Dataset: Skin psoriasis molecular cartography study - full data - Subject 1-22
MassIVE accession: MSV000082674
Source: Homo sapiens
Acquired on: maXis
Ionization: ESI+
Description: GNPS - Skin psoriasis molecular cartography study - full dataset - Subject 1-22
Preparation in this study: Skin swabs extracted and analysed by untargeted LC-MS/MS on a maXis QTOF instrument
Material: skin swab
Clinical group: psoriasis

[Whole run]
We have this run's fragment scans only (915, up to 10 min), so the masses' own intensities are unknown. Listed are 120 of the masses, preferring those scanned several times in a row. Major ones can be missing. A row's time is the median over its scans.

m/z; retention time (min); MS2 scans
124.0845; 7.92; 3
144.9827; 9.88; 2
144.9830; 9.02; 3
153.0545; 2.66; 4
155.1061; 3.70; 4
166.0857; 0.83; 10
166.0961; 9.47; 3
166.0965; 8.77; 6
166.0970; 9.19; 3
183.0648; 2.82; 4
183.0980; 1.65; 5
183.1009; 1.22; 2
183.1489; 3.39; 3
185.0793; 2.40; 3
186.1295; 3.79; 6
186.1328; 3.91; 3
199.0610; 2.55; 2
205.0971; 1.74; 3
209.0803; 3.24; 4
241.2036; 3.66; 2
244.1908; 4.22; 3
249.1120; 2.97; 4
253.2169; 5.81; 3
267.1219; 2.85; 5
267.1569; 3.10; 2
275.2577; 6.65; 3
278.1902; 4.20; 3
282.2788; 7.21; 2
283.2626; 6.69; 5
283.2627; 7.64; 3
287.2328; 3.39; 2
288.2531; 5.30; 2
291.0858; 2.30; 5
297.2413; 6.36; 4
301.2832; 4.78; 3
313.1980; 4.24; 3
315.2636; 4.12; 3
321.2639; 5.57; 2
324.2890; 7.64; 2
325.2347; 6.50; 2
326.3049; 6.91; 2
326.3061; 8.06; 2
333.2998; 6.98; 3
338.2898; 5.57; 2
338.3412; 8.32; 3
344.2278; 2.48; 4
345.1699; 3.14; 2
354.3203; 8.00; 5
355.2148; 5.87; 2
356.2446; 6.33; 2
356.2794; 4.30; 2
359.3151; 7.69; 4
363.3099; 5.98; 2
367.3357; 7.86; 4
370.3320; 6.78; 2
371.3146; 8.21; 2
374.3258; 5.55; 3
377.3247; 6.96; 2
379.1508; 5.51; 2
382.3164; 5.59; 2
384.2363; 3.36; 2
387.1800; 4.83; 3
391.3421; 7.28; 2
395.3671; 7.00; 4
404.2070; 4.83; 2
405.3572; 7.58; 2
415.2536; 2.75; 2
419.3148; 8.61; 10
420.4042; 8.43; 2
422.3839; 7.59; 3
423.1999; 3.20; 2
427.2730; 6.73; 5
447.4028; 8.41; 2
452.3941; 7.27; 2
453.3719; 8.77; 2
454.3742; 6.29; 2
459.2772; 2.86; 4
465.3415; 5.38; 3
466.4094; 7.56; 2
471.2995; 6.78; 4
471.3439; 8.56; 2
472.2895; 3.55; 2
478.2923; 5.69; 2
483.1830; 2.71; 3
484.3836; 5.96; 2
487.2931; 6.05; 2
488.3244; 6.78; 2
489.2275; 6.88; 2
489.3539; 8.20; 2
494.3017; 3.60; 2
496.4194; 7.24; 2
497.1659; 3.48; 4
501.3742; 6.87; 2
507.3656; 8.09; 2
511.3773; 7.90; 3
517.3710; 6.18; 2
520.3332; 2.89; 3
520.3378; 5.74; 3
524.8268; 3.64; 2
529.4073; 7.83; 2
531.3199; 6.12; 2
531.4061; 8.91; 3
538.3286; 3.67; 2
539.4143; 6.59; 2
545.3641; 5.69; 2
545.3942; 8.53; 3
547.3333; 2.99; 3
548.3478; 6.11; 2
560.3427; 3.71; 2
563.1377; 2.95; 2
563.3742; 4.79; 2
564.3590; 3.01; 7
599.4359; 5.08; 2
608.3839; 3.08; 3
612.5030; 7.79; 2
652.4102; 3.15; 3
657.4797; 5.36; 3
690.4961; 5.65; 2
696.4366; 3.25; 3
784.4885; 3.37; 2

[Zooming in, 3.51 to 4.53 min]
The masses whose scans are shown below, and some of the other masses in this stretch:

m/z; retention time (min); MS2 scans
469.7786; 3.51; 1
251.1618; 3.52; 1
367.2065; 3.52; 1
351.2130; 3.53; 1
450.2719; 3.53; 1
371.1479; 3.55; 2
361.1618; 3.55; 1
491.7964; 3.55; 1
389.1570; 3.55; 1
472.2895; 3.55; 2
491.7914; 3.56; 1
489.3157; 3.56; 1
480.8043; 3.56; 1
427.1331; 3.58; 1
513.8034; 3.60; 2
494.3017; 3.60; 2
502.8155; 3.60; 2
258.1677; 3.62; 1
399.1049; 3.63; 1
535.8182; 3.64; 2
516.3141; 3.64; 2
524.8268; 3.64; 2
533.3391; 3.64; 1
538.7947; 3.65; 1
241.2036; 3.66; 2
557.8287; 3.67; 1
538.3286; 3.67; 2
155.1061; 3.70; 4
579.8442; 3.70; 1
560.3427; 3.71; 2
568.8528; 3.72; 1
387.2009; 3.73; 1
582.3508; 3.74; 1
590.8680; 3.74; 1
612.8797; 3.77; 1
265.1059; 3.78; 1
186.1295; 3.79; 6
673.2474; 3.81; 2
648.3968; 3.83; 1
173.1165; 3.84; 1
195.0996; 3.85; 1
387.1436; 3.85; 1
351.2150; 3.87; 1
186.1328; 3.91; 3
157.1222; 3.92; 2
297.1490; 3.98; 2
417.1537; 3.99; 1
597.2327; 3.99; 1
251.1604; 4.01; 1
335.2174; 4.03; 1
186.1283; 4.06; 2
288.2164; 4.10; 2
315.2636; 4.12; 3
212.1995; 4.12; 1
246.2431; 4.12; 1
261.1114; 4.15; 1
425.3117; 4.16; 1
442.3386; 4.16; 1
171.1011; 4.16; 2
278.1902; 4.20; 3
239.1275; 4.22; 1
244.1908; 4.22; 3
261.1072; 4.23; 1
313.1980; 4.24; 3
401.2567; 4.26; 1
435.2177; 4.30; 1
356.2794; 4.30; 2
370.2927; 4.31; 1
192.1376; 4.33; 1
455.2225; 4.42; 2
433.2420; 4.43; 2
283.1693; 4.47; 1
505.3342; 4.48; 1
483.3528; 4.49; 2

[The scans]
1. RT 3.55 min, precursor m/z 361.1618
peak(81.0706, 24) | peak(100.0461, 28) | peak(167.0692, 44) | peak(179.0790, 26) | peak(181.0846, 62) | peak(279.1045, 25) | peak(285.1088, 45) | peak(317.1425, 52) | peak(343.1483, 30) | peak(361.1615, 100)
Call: Tentative composition C18H26NaO6+.

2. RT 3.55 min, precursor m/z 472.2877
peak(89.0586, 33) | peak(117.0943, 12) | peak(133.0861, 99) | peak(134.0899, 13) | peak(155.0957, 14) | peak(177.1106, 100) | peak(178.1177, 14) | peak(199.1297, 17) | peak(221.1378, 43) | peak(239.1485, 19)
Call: Small ions: 89.0586 C4H9O2+. Possible markers: 89.0586 (polyethylene glycol unit). No formula scored well. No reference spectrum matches.

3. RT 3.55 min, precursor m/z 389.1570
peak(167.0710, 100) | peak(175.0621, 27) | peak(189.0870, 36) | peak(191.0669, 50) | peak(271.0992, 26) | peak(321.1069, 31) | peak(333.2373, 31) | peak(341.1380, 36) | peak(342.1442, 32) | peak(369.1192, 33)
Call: Tentative composition C19H26NaO7+.

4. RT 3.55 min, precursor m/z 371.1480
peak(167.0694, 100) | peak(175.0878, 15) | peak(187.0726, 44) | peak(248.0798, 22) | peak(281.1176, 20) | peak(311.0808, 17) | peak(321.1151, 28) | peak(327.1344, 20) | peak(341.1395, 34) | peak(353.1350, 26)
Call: Tentative composition C21H23O6+.

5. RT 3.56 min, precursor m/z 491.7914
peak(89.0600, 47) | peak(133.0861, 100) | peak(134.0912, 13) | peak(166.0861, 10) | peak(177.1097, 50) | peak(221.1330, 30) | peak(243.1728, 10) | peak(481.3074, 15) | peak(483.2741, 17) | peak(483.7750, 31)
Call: Small ions: 89.0600 C4H9O2+. Possible markers: 89.0600 (polyethylene glycol unit). No formula scored well. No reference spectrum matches.

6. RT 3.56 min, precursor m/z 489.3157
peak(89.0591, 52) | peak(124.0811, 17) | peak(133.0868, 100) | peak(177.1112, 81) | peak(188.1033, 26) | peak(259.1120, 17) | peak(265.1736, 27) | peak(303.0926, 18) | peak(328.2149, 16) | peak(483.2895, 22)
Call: Small ions: 89.0591 C4H9O2+. Possible markers: 89.0591 (polyethylene glycol unit). No formula scored well. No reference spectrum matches.

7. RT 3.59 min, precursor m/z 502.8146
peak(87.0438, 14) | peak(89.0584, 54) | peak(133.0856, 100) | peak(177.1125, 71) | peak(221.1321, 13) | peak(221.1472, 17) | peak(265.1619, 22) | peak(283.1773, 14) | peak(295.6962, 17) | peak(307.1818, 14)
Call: Small ions: 89.0584 C4H9O2+, 87.0438 C4H7O2+. Possible markers: 89.0584 (polyethylene glycol unit). No formula scored well. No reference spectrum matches.

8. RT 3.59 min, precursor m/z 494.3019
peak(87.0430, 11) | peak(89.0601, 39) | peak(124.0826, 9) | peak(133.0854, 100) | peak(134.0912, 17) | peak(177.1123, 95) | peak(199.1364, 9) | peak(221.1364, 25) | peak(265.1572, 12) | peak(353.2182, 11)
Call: Small ions: 89.0601 C4H9O2+, 87.0430 C4H7O2+. Possible markers: 89.0601 (polyethylene glycol unit). No formula scored well. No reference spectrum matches.

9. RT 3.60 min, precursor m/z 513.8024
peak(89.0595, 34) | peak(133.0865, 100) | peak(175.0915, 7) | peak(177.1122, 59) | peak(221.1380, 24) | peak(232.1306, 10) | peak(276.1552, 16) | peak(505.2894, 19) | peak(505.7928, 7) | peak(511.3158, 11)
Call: Small ions: 133.0865 C6H13O3+, 89.0595 C4H9O2+. Possible markers: 133.0865 (polyethylene glycol unit), 89.0595 (polyethylene glycol unit). No formula scored well. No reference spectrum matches.

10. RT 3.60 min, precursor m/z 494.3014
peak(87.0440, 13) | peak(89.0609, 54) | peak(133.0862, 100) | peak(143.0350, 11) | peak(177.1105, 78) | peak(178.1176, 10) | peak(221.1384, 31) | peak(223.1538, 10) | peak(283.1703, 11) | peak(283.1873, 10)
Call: Small ions: 89.0609 C4H9O2+, 87.0440 C4H7O2+. Possible markers: 89.0609 (polyethylene glycol unit). No formula scored well. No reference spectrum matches.

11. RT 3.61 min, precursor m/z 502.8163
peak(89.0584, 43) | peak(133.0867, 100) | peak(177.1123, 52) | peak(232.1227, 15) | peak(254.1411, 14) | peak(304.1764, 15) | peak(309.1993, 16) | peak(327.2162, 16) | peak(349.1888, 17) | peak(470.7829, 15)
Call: Small ions: 89.0584 C4H9O2+. Possible markers: 89.0584 (polyethylene glycol unit). No formula scored well. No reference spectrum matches.

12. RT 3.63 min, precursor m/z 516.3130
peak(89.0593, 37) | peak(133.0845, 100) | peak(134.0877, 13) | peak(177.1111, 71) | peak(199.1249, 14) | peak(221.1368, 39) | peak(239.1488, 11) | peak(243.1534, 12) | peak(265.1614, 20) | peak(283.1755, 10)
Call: Tentative composition C26H46NO9+. This scan alone may not settle the call. Estimated probability 0.71.
Peak formulas, by exact mass:
- 89.0593 C4H9O2+
- 133.0845 C6H13O3+
- 177.1111 C8H17O4+
- 221.1368 C10H21O5+
- 239.1488 C10H23O6+
- 283.1755 C12H27O7+

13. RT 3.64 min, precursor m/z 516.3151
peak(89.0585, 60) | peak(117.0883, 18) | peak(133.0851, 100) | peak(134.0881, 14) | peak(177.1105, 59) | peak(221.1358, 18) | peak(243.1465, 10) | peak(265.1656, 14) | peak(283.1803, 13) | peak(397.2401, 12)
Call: Tentative composition C26H46NO9+. Estimated probability 0.57.
Peak formulas, by exact mass:
- 89.0585 C4H9O2+
- 133.0851 C6H13O3+
- 265.1656 C12H25O6+

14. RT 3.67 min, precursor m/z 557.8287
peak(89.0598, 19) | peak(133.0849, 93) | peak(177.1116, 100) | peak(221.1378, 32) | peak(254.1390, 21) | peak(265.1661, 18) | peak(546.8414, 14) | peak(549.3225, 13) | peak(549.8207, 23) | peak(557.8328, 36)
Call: Small ions: 89.0598 C4H9O2+. Possible markers: 89.0598 (polyethylene glycol unit). No formula scored well. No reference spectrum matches.

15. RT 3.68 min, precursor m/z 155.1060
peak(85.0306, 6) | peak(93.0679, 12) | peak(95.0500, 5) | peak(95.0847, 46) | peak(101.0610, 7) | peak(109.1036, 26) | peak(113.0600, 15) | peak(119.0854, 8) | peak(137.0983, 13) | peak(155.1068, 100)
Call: C9H15O2+; most likely C9H14O2 as [M+H]+. No structure assigned. This scan alone may not settle the call. Estimated probability 0.89.
Structure candidates for C9H14O2 [M+H]+, most likely first:
- 5-pent-1-enyloxolan-2-one, CCCC=CC1CCC(=O)O1: 0.14
- 5-(3-methylbut-1-enyl)oxolan-2-one, CC(C)C=CC1CCC(=O)O1: 0.03
- none of these: 0.83
Peak formulas, by exact mass:
- 95.0500 C6H7O+ (C3H8O lost)
- 95.0847 C7H11+ (C2H4O2 lost)
- 113.0600 C6H9O2+ (C3H6 lost)
- 119.0854 C9H11+ (2 H2O lost)
- 155.1068 C9H15O2+ (precursor)

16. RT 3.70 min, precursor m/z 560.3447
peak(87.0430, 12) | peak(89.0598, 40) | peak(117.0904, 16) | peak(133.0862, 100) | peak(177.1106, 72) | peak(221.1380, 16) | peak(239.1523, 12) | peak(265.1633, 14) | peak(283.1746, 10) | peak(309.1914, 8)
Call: Small ions: 89.0598 C4H9O2+, 87.0430 C4H7O2+. Possible markers: 89.0598 (polyethylene glycol unit). No formula scored well. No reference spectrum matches.

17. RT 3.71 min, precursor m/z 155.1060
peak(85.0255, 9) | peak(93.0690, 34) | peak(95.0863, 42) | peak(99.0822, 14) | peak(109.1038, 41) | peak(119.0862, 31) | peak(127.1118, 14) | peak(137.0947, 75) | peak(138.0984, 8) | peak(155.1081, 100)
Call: Losses from the precursor: H2O to 137.0947, CO to 127.1118. Small ions: 95.0863 C7H11+. No formula scored well. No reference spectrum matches.

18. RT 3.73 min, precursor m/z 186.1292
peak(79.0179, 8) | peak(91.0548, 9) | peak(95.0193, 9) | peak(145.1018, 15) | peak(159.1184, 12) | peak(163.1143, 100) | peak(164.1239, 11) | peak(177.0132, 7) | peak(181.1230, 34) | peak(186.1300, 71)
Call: Losses from the precursor: HCN to 159.1184. Small ions: 145.1018 C11H13+, 91.0548 C7H7+. No formula scored well. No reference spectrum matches.

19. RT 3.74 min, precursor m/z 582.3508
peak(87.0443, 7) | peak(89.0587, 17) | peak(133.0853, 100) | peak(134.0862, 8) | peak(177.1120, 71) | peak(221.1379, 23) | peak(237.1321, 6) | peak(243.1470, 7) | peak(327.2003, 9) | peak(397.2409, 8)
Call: Small ions: 89.0587 C4H9O2+, 87.0443 C4H7O2+. Possible markers: 89.0587 (polyethylene glycol unit). No formula scored well. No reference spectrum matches.

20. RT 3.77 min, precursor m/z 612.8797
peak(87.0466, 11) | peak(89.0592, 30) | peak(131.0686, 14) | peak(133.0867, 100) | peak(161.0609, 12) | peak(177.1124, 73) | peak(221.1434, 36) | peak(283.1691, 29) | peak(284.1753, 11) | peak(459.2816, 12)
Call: Small ions: 89.0592 C4H9O2+. Possible markers: 89.0592 (polyethylene glycol unit). No formula scored well. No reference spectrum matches.

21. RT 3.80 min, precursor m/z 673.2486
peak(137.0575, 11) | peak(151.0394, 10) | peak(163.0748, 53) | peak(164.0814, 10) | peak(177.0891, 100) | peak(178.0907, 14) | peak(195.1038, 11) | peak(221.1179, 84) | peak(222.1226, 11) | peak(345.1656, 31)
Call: C34H41O14+; most likely C34H40O14 as [M+H]+. No structure assigned. This scan alone may not settle the call. Estimated probability 0.78.
Peak formulas, by exact mass:
- 151.0394 C8H7O3+
- 163.0748 C10H11O2+
- 221.1179 C13H17O3+
- 345.1656 C27H21+

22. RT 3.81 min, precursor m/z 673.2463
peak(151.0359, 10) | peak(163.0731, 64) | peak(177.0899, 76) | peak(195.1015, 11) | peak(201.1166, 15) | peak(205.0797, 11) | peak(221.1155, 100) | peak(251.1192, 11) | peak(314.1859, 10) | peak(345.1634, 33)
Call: Tentative composition C34H41O14+. This scan alone may not settle the call. Estimated probability 0.69.
Structure candidates for C34H40O14 [M+H]+, most likely first:
- Saccharumoside A, COc1cc(C(=O)OCC2OC(Oc3ccc(C4Oc5c(OC)cc(CCCO)cc5C4CO)cc3OC)C(O)C(O)C2O)ccc1O: 0.12
- COc1cc(OC2OC(COC(=O)c3ccc(O)c(OC)c3)C(O)C(O)C2O)cc(C2Oc3c(OC)cc(CCCO)cc3C2CO)c1: 0.03
- none of these: 0.85
Peak formulas, by exact mass:
- 177.0899 C11H13O2+
- 195.1015 C11H15O3+
- 221.1155 C13H17O3+
- 345.1634 C27H21+

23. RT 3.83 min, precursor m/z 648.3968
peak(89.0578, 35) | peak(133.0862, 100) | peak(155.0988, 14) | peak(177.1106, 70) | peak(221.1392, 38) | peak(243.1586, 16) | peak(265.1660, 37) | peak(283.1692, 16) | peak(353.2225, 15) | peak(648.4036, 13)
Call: No formula scored well. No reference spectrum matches.

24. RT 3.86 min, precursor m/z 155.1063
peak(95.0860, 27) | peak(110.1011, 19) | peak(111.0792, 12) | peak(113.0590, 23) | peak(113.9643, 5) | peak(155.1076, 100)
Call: C9H15O2+; most likely C9H14O2 as [M+H]+. No structure assigned. Estimated probability 0.72.
Structure candidates for C9H14O2 [M+H]+, most likely first:
- C=C1CCC2OCCOC2C1: 0.08
- 3-methylhexa-4,5-dien-3-yl acetate, C=C=CC(C)(CC)OC(C)=O: 0.04
- [(3S,4R)-4-methylhexa-1,5-dien-3-yl] acetate, C=CC(C)C(C=C)OC(C)=O: 0.04
- none of these: 0.84
Peak formulas, by exact mass:
- 95.0860 C7H11+ (C2H4O2 lost)
- 111.0792 C7H11O+ (C2H4O lost)
- 113.0590 C6H9O2+ (C3H6 lost)
- 155.1076 C9H15O2+ (precursor)

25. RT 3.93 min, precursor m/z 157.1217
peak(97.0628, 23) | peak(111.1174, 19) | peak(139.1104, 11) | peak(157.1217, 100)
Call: C9H17O2+; most likely C9H16O2 as [M+H]+. No structure assigned. Estimated probability 0.77.
Peak formulas, by exact mass:
- 111.1174 C8H15+ (CH2O2 lost)
- 139.1104 C9H15O+ (H2O lost)
- 157.1217 C9H17O2+ (precursor)

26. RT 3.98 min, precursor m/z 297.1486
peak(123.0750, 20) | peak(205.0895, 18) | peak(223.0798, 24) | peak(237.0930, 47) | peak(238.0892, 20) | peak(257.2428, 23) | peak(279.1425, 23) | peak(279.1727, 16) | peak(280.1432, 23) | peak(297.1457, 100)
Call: Tentative composition C19H21O3+. Much of the strong signal is not assigned to this ion.

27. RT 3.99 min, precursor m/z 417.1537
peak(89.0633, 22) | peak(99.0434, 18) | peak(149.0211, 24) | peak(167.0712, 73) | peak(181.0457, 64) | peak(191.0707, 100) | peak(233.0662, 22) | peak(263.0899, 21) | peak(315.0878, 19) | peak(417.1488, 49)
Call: Tentative composition C22H25O8+.

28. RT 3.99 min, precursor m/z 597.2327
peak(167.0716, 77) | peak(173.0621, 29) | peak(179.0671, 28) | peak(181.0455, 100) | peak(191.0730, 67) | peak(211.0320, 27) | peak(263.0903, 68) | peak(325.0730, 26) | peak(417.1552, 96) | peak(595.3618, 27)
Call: Tentative composition C32H37O11+. This scan alone may not settle the call. Much of the strong signal is not assigned to this ion.

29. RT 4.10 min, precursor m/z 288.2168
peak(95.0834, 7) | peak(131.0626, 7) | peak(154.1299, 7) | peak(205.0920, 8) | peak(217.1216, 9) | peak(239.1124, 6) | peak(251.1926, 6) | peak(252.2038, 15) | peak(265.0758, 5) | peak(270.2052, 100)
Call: Tentative composition C15H30NO4+. Estimated probability 0.89.
Peak formulas, by exact mass:
- 270.2052 C15H28NO3+ (H2O lost)

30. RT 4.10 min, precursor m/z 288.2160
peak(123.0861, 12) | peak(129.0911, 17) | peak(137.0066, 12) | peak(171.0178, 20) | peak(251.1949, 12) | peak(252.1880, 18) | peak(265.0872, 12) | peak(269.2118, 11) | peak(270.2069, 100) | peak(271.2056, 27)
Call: Tentative composition C15H30NO4+. Much of the strong signal is not assigned to this ion.

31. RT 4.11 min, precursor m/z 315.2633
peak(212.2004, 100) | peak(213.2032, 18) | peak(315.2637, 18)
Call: [M+H]+ of C17H34N2O3; best candidate, uncertain: 2-[3-(decanoylamino)propyl-dimethylazaniumyl]acetate, CCCCCCCCCC(=O)NCCC[N+](C)(C)CC(=O)[O-]. Estimated probability 0.54.
Structure candidates for C17H34N2O3 [M+H]+, most likely first:
- 2-[3-(decanoylamino)propyl-dimethylazaniumyl]acetate, CCCCCCCCCC(=O)NCCC[N+](C)(C)CC(=O)[O-]: 0.54
- none of these: 0.46
Peak formulas, by exact mass:
- 212.2004 C13H26NO+
- 315.2637 C17H35N2O3+ (precursor)

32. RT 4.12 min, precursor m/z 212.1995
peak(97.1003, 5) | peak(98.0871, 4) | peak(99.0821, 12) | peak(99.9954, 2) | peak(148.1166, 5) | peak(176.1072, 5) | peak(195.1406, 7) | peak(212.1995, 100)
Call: Tentative composition C13H26NO+. This scan alone may not settle the call.

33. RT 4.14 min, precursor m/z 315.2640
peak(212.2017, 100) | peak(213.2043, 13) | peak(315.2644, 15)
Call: [M+H]+ of C17H34N2O3; best candidate, uncertain: 2-[3-(decanoylamino)propyl-dimethylazaniumyl]acetate, CCCCCCCCCC(=O)NCCC[N+](C)(C)CC(=O)[O-]. Estimated probability 0.54.
Structure candidates for C17H34N2O3 [M+H]+, most likely first:
- 2-[3-(decanoylamino)propyl-dimethylazaniumyl]acetate, CCCCCCCCCC(=O)NCCC[N+](C)(C)CC(=O)[O-]: 0.54
- none of these: 0.46
Peak formulas, by exact mass:
- 212.2017 C13H26NO+
- 315.2644 C17H35N2O3+ (precursor)

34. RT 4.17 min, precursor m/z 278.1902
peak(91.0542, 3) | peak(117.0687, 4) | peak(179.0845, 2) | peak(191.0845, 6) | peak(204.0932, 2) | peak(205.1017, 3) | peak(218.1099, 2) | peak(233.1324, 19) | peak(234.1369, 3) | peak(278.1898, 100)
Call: Composition C20H24N+; not identified further. Estimated probability 1.00. Class: Dibenzocycloheptenes.
Peak formulas, by exact mass:
- 91.0542 C7H7+
- 117.0687 C9H9+
- 179.0845 C14H11+ (C6H13N lost)
- 191.0845 C15H11+ (C5H13N lost)
- 205.1017 C16H13+ (C4H11N lost)
- 218.1099 C17H14+•
- 233.1324 C18H17+ (C2H7N lost)
- 278.1898 C20H24N+ (precursor)

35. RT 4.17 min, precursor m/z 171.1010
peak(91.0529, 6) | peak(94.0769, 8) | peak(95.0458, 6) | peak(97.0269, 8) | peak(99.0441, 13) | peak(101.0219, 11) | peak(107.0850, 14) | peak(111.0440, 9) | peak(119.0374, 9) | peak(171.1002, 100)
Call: Composition C9H15O3+; not identified further.

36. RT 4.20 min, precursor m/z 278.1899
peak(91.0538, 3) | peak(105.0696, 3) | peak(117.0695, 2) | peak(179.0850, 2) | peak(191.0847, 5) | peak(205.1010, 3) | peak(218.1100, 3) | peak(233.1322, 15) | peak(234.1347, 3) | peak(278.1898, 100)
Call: Composition C20H24N+; not identified further. Estimated probability 1.00.
Peak formulas, by exact mass:
- 91.0538 C7H7+
- 105.0696 C8H9+
- 117.0695 C9H9+
- 179.0850 C14H11+ (C6H13N lost)
- 191.0847 C15H11+ (C5H13N lost)
- 205.1010 C16H13+ (C4H11N lost)
- 218.1100 C17H14+•
- 233.1322 C18H17+ (C2H7N lost)
- 278.1898 C20H24N+ (precursor)

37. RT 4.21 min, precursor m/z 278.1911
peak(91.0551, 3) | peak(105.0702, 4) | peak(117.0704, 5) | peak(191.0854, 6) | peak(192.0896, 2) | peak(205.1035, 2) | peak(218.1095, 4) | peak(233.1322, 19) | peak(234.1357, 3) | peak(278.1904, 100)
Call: Composition C20H24N+; not identified further. This scan alone may not settle the call. Estimated probability 0.91.
Peak formulas, by exact mass:
- 91.0551 C7H7+
- 105.0702 C8H9+
- 117.0704 C9H9+
- 191.0854 C15H11+ (C5H13N lost)
- 218.1095 C17H14+•
- 233.1322 C18H17+ (C2H7N lost)
- 278.1904 C20H24N+ (precursor)

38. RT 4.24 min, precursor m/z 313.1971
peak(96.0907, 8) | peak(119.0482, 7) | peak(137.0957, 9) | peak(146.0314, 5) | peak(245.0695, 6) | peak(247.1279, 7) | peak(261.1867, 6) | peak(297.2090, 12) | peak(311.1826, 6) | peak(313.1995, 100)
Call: Tentative composition C15H30NaO5+. This ion alone may not settle the call.

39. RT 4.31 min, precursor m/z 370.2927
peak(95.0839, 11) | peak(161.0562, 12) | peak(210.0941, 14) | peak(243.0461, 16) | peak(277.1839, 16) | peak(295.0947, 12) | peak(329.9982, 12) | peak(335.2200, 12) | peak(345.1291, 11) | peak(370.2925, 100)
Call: Tentative composition C21H40NO4+. This scan alone may not settle the call. Much of the strong signal is not assigned to this ion.

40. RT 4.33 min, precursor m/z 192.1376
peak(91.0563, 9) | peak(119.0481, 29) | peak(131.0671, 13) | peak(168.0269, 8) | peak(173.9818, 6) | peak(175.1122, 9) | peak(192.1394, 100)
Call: Composition C12H18NO+; not identified further. Estimated probability 1.00.
Peak formulas, by exact mass:
- 119.0481 C8H7O+ (C4H11N lost)
- 175.1122 C12H15O+ (NH3 lost)
- 192.1394 C12H18NO+ (precursor)

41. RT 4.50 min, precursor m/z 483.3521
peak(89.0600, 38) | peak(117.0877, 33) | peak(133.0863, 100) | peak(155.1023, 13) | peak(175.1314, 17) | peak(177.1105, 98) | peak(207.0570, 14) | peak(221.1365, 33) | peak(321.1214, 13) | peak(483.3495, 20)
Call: C24H51O9+; most likely C24H50O9 as [M+H]+. No structure assigned.

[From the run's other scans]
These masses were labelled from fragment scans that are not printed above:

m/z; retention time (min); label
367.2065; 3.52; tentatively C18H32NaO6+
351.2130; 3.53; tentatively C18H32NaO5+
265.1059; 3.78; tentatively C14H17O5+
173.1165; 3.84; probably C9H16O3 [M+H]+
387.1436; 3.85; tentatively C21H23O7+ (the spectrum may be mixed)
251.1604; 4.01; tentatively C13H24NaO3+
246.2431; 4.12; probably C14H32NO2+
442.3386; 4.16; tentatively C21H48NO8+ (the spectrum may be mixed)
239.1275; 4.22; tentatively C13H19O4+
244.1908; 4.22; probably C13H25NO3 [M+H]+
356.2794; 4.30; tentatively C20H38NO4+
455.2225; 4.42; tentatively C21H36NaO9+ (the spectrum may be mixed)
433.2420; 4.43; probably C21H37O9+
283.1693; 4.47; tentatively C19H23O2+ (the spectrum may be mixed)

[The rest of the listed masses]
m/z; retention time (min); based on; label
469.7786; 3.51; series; likely a PEG-type polymer or detergent, in a series 44.026 Da apart in neutral mass
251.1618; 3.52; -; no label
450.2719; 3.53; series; likely a PEG-type polymer or detergent, in a series 44.026 Da apart in neutral mass
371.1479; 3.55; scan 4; tentatively C21H23O6+
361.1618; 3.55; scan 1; tentatively C18H26NaO6+
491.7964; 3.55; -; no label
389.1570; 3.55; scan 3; tentatively C19H26NaO7+
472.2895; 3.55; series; likely a PEG-type polymer or detergent, in a series 44.026 Da apart in neutral mass
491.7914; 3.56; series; likely a PEG-type polymer or detergent, in a series 44.026 Da apart in neutral mass
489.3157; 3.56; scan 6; no label
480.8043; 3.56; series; likely a PEG-type polymer or detergent, in a series 44.026 Da apart in neutral mass
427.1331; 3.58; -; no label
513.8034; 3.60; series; likely a PEG-type polymer or detergent, in a series 44.026 Da apart in neutral mass
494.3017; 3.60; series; likely a PEG-type polymer or detergent, in a series 44.026 Da apart in neutral mass
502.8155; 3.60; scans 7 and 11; no label
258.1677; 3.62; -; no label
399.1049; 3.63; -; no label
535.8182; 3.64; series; likely a PEG-type polymer or detergent, in a series 44.026 Da apart in neutral mass
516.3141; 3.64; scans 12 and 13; tentatively C26H46NO9+, in a PEG-type series, so probably a contaminant
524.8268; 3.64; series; likely a PEG-type polymer or detergent, in a series 44.026 Da apart in neutral mass
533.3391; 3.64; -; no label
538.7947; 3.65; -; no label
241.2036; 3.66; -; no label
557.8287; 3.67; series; likely a PEG-type polymer or detergent, in a series 44.026 Da apart in neutral mass
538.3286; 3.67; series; likely a PEG-type polymer or detergent, in a series 44.026 Da apart in neutral mass
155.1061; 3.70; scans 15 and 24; probably C9H14O2 [M+H]+
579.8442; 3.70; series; likely a PEG-type polymer or detergent, in a series 44.026 Da apart in neutral mass
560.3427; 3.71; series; likely a PEG-type polymer or detergent, in a series 44.026 Da apart in neutral mass
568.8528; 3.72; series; likely a PEG-type polymer or detergent, in a series 44.026 Da apart in neutral mass
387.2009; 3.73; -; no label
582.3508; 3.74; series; likely a PEG-type polymer or detergent, in a series 44.026 Da apart in neutral mass
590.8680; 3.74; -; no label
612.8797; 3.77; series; likely a PEG-type polymer or detergent, in a series 44.026 Da apart in neutral mass
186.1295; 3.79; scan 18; no label
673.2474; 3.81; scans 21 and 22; probably C34H40O14 [M+H]+
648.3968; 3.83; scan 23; no label
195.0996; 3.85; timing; probably [M+Na]+ of the molecule that gives 173.1165 (C9H16O3)
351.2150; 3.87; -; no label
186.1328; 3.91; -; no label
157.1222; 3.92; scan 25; probably C9H16O2 [M+H]+
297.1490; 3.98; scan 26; tentatively C19H21O3+ (the spectrum may be mixed)
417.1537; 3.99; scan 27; tentatively C22H25O8+
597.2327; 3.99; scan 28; tentatively C32H37O11+ (the spectrum may be mixed)
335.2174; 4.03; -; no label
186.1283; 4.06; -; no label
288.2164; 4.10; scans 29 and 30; tentatively C15H30NO4+
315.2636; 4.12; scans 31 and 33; tentatively 2-[3-(decanoylamino)propyl-dimethylazaniumyl]acetate, C17H34N2O3 [M+H]+, usually a lab contaminant
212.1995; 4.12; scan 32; tentatively C13H26NO+
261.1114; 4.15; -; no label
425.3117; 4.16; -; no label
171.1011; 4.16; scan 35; probably C9H15O3+
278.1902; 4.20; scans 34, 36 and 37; C20H24N+
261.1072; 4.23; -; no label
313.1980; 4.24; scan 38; tentatively C15H30NaO5+
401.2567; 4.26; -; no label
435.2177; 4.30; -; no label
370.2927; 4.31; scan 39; tentatively C21H40NO4+ (the spectrum may be mixed)
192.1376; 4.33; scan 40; C12H18NO+
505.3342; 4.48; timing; probably [M+Na]+ of the molecule that gives 483.3528 (C24H50O9)
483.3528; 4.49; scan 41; probably C24H50O9 [M+H]+

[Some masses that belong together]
- At 3.84 min, 2 masses probably come from one molecule, C9H16O3: 173.1165 [M+H]+ and 195.0996 [M+Na]+.
- At 4.49 min, 2 masses probably come from one molecule, C24H50O9: 483.3528 [M+H]+ and 505.3342 [M+Na]+.